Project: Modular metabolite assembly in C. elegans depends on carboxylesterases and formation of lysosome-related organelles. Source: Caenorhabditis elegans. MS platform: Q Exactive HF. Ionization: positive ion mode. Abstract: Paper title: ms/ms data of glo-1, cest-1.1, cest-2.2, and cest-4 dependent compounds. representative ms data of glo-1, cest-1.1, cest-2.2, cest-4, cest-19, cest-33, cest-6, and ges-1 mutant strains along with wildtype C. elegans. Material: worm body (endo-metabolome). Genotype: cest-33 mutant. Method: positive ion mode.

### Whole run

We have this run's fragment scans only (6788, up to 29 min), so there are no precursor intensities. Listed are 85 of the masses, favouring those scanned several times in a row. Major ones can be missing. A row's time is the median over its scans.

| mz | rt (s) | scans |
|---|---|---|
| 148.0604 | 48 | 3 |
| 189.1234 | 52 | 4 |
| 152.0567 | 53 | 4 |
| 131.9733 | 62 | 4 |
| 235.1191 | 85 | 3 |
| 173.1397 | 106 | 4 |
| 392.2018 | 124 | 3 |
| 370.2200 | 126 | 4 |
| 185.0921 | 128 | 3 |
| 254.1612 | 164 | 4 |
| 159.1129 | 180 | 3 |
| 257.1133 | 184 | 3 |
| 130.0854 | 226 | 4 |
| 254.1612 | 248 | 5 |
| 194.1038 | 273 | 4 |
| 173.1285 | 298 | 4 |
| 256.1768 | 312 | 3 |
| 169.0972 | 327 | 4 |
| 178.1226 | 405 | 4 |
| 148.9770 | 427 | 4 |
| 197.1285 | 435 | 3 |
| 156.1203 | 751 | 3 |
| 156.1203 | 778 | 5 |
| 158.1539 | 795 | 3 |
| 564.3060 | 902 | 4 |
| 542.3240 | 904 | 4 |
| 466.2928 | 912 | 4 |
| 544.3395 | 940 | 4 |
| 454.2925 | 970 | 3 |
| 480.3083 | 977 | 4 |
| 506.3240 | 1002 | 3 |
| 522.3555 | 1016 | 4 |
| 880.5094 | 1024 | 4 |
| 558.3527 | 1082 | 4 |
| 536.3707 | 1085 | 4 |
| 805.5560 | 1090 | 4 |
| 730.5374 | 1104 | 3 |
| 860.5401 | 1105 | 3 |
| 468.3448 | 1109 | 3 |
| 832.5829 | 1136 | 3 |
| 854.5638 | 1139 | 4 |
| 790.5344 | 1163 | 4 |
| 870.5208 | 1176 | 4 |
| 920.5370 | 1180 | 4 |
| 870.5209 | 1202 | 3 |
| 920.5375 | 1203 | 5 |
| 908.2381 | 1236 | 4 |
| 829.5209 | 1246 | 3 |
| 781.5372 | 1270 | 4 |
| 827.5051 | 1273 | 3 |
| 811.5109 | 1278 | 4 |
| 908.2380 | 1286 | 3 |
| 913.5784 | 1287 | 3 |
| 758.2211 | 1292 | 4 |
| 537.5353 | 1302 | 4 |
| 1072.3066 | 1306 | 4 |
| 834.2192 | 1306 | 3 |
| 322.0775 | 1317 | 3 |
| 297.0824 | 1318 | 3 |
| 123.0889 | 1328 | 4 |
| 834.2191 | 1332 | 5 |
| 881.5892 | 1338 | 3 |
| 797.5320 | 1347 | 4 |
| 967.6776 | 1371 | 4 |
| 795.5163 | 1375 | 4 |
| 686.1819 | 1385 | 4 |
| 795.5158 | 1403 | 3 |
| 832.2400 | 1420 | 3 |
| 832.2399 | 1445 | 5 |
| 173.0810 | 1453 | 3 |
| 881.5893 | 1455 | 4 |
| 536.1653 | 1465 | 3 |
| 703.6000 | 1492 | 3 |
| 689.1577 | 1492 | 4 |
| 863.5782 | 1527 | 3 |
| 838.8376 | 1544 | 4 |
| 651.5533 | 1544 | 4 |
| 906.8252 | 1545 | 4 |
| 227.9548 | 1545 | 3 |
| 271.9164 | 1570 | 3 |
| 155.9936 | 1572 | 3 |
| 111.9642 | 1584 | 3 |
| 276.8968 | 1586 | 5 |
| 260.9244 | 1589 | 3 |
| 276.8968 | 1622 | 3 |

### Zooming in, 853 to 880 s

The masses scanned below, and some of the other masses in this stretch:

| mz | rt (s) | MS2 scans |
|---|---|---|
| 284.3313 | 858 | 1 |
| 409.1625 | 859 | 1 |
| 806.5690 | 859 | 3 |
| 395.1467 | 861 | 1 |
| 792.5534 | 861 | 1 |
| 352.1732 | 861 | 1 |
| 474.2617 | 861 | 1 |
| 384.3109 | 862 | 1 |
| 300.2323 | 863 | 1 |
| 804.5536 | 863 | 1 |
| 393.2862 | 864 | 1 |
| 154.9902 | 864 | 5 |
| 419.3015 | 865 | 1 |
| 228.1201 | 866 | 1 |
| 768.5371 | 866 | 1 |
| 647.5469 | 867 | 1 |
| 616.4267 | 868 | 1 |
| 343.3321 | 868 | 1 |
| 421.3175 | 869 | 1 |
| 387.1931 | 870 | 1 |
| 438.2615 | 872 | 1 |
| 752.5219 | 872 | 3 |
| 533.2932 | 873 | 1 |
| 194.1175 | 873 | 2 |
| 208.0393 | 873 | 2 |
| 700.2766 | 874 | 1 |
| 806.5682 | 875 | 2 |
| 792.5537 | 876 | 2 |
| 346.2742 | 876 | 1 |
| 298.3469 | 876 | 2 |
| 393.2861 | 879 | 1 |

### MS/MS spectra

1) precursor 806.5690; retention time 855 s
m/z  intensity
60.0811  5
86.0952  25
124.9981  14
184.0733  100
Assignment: [M+H]+ of PC 38:6, C46H80NO8P (rule-based lipid annotation).
Fragment ions:
- m/z 124.9981 C2H6O4P+
- m/z 86.0952 C5H12N+
- m/z 60.0811 C3H10N+

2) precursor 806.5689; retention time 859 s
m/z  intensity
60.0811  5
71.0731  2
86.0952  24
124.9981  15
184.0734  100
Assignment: Fragments are those of a phosphatidylcholine. Mass fits PC 38:6, C46H80NO8P, as [M+H]+. Sum composition; the individual chains are not resolved.
Fragment ions:
- m/z 124.9981 C2H6O4P+
- m/z 86.0952 C5H12N+
- m/z 60.0811 C3H10N+

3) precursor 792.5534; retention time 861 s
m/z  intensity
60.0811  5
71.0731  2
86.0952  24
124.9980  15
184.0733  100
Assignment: Formula only (level 4): ion C45H79NO8P+; adduct uncertain.
Fragment ions:
- m/z 124.9980 C2H6O4P+
- m/z 86.0952 C5H12N+
- m/z 60.0811 C3H10N+

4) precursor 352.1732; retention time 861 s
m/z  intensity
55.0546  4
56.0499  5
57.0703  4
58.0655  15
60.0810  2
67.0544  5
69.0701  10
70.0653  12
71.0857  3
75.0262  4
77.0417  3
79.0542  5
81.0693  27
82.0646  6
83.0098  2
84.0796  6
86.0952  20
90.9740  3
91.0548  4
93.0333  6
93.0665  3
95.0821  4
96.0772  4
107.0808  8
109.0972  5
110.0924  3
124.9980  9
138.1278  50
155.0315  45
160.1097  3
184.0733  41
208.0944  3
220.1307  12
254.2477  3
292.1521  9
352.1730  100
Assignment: By mass alone: 107.0808 C3H11N2O2+, 93.0333 C6H5O+, 82.0646 C5H8N+, 81.0693 C6H9+.

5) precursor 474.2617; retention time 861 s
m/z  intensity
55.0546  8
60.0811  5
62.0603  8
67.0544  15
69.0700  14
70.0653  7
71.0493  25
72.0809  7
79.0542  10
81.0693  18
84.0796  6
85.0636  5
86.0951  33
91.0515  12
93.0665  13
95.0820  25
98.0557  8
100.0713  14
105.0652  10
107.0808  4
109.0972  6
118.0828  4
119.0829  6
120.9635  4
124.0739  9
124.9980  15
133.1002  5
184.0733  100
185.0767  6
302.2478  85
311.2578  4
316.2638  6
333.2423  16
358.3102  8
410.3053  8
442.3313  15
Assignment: Tentative composition C23H41NO7P+. A better scan would help confirm this.

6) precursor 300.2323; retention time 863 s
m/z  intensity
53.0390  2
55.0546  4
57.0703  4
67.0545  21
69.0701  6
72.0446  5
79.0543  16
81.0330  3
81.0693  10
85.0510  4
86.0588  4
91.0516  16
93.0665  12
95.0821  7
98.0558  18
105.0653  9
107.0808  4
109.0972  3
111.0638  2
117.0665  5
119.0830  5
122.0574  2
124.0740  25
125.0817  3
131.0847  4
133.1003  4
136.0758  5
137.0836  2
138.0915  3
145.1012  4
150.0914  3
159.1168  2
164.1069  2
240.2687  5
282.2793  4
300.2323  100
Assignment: By mass alone: 133.1003 C10H13+, 131.0847 C10H11+, 81.0693 C6H9+, 81.0330 C5H5O+.

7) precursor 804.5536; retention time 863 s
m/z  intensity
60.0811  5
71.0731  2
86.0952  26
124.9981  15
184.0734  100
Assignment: PC 38:7, C46H78NO8P, [M+H]+; phosphatidylcholine by its class-specific fragments. Sum composition; the individual chains are not resolved.
Fragment ions:
- m/z 124.9981 C2H6O4P+
- m/z 86.0952 C5H12N+
- m/z 60.0811 C3H10N+

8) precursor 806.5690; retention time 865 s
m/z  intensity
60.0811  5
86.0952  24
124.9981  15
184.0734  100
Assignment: phosphatidylcholine; PC 38:6; C46H80NO8P; [M+H]+. Sum composition; the individual chains are not resolved.
Fragment ions:
- m/z 124.9981 C2H6O4P+
- m/z 86.0952 C5H12N+
- m/z 60.0811 C3H10N+

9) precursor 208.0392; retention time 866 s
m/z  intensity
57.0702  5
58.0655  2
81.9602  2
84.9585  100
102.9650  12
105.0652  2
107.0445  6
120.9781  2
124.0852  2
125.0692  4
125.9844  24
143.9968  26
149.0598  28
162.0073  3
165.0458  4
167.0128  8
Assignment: Reads as inorganic or metal-containing ion. (p = 0.80)

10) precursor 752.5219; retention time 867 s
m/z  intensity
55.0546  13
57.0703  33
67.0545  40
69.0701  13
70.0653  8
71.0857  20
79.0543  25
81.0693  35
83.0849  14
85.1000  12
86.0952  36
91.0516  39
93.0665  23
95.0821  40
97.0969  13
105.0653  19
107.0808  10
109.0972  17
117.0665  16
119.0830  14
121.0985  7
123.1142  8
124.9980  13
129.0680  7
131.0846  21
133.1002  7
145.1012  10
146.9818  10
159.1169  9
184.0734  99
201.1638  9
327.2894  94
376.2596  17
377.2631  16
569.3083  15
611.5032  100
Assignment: Ion formula C42H75NO8P+; adduct and structure open.

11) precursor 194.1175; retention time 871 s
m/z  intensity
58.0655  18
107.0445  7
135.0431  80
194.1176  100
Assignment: Tentatively (4-carboxyphenyl)methyl-trimethylazanium, C[N+](C)(C)Cc1ccc(C(=O)O)cc1 (C11H16NO2, [M]+). (p = 0.58).
Fragment ions:
- m/z 194.1176 precursor
- m/z 135.0431 C8H7O2+
- m/z 58.0655 C3H8N+
Structure candidates for C11H16NO2 [M]+, most likely first:
- 0.58 (4-carboxyphenyl)methyl-trimethylazanium, C[N+](C)(C)Cc1ccc(C(=O)O)cc1
- 0.06 (3-carboxyphenyl)methyl-trimethylazanium, C[N+](C)(C)Cc1cccc(C(=O)O)c1
- 0.36 other

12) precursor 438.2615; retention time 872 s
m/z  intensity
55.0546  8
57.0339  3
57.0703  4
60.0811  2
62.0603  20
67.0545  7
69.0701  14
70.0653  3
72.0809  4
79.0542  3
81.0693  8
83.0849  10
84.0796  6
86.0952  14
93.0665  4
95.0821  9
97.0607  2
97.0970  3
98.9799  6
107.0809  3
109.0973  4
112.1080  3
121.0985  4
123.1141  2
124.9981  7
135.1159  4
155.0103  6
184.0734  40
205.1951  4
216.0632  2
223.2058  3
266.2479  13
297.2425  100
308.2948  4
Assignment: Ion formula C20H41NO7P+; adduct and structure open. A better scan would help confirm this.

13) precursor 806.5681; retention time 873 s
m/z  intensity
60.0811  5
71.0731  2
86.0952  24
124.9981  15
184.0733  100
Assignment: Lipid: PC 38:6 (C46H80NO8P, [M+H]+). Sum composition; the individual chains are not resolved.
Fragment ions:
- m/z 124.9981 C2H6O4P+
- m/z 86.0952 C5H12N+
- m/z 60.0811 C3H10N+

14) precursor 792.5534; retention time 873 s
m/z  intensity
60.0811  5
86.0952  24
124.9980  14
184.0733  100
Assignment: The ion is best explained as C45H79NO8P+.
Fragment ions:
- m/z 124.9980 C2H6O4P+
- m/z 86.0952 C5H12N+
- m/z 60.0811 C3H10N+

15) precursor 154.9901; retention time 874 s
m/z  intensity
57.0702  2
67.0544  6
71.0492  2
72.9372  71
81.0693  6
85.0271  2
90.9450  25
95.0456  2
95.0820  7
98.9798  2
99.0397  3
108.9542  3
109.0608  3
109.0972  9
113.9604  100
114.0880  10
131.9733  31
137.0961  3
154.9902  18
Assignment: Reads as inorganic or metal-containing ion. (p = 0.80)

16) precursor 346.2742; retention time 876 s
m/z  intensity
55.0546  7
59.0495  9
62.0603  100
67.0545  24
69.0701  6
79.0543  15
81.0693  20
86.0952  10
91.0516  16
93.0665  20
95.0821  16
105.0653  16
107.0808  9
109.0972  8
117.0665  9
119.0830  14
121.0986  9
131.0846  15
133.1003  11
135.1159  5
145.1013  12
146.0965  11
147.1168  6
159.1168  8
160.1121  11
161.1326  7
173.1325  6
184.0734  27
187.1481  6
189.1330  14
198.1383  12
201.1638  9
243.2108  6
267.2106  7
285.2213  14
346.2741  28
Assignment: Lipid: NAE 20:5 (C22H35NO2, [M+H]+).
Fragment ions:
- m/z 346.2741 precursor
- m/z 198.1383 C15H18+•
- m/z 135.1159 C10H15+
- m/z 133.1003 C10H13+
- m/z 131.0846 C10H11+
- m/z 81.0693 C6H9+
- m/z 79.0543 C6H7+
- m/z 69.0701 C5H9+
- m/z 67.0545 C5H7+
- m/z 62.0603 C2H8NO+
- m/z 59.0495 C3H7O+
- m/z 55.0546 C4H7+

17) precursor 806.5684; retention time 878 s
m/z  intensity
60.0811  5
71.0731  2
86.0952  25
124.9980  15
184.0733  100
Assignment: [M+H]+ of PC 38:6, C46H80NO8P (rule-based lipid annotation).
Fragment ions:
- m/z 124.9980 C2H6O4P+
- m/z 86.0952 C5H12N+
- m/z 60.0811 C3H10N+

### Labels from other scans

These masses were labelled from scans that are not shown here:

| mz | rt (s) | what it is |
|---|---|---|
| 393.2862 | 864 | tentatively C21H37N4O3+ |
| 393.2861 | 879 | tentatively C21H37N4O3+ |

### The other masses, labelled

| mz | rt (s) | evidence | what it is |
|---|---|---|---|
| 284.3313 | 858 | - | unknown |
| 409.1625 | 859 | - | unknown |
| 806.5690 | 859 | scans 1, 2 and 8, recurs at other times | PC 38:6, C46H80NO8P [M+H]+ (perhaps background, or a peak's tail) |
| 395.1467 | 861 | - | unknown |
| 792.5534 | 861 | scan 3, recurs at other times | C45H79NO8P+ (perhaps background, or a peak's tail) |
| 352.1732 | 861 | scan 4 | unknown |
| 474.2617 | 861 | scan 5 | tentatively C23H41NO7P+ |
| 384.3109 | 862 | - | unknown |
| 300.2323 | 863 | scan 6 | unknown |
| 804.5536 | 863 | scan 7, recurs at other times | PC 38:7, C46H78NO8P [M+H]+ (perhaps background, or a peak's tail) |
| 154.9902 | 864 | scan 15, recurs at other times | probably an inorganic or metal-containing ion (perhaps background, or a peak's tail) |
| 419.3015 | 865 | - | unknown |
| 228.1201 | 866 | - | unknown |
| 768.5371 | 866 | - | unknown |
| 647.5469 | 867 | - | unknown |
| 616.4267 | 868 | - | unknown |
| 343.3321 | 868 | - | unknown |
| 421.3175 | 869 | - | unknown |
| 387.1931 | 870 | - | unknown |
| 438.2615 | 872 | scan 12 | probably C20H41NO7P+ |
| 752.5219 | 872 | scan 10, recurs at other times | probably C42H75NO8P+ (perhaps background, or a peak's tail) |
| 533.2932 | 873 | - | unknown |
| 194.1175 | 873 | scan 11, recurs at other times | tentatively (4-carboxyphenyl)methyl-trimethylazanium, C11H16NO2 [M]+, usually a lab contaminant (perhaps background, or a peak's tail) |
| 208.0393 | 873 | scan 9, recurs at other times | probably an inorganic or metal-containing ion (perhaps background, or a peak's tail) |
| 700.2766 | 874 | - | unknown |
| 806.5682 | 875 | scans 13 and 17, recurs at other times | PC 38:6, C46H80NO8P [M+H]+ (perhaps background, or a peak's tail) |
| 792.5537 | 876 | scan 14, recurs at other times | C45H79NO8P+ (perhaps background, or a peak's tail) |
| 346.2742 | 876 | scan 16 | NAE 20:5, C22H35NO2 [M+H]+ |
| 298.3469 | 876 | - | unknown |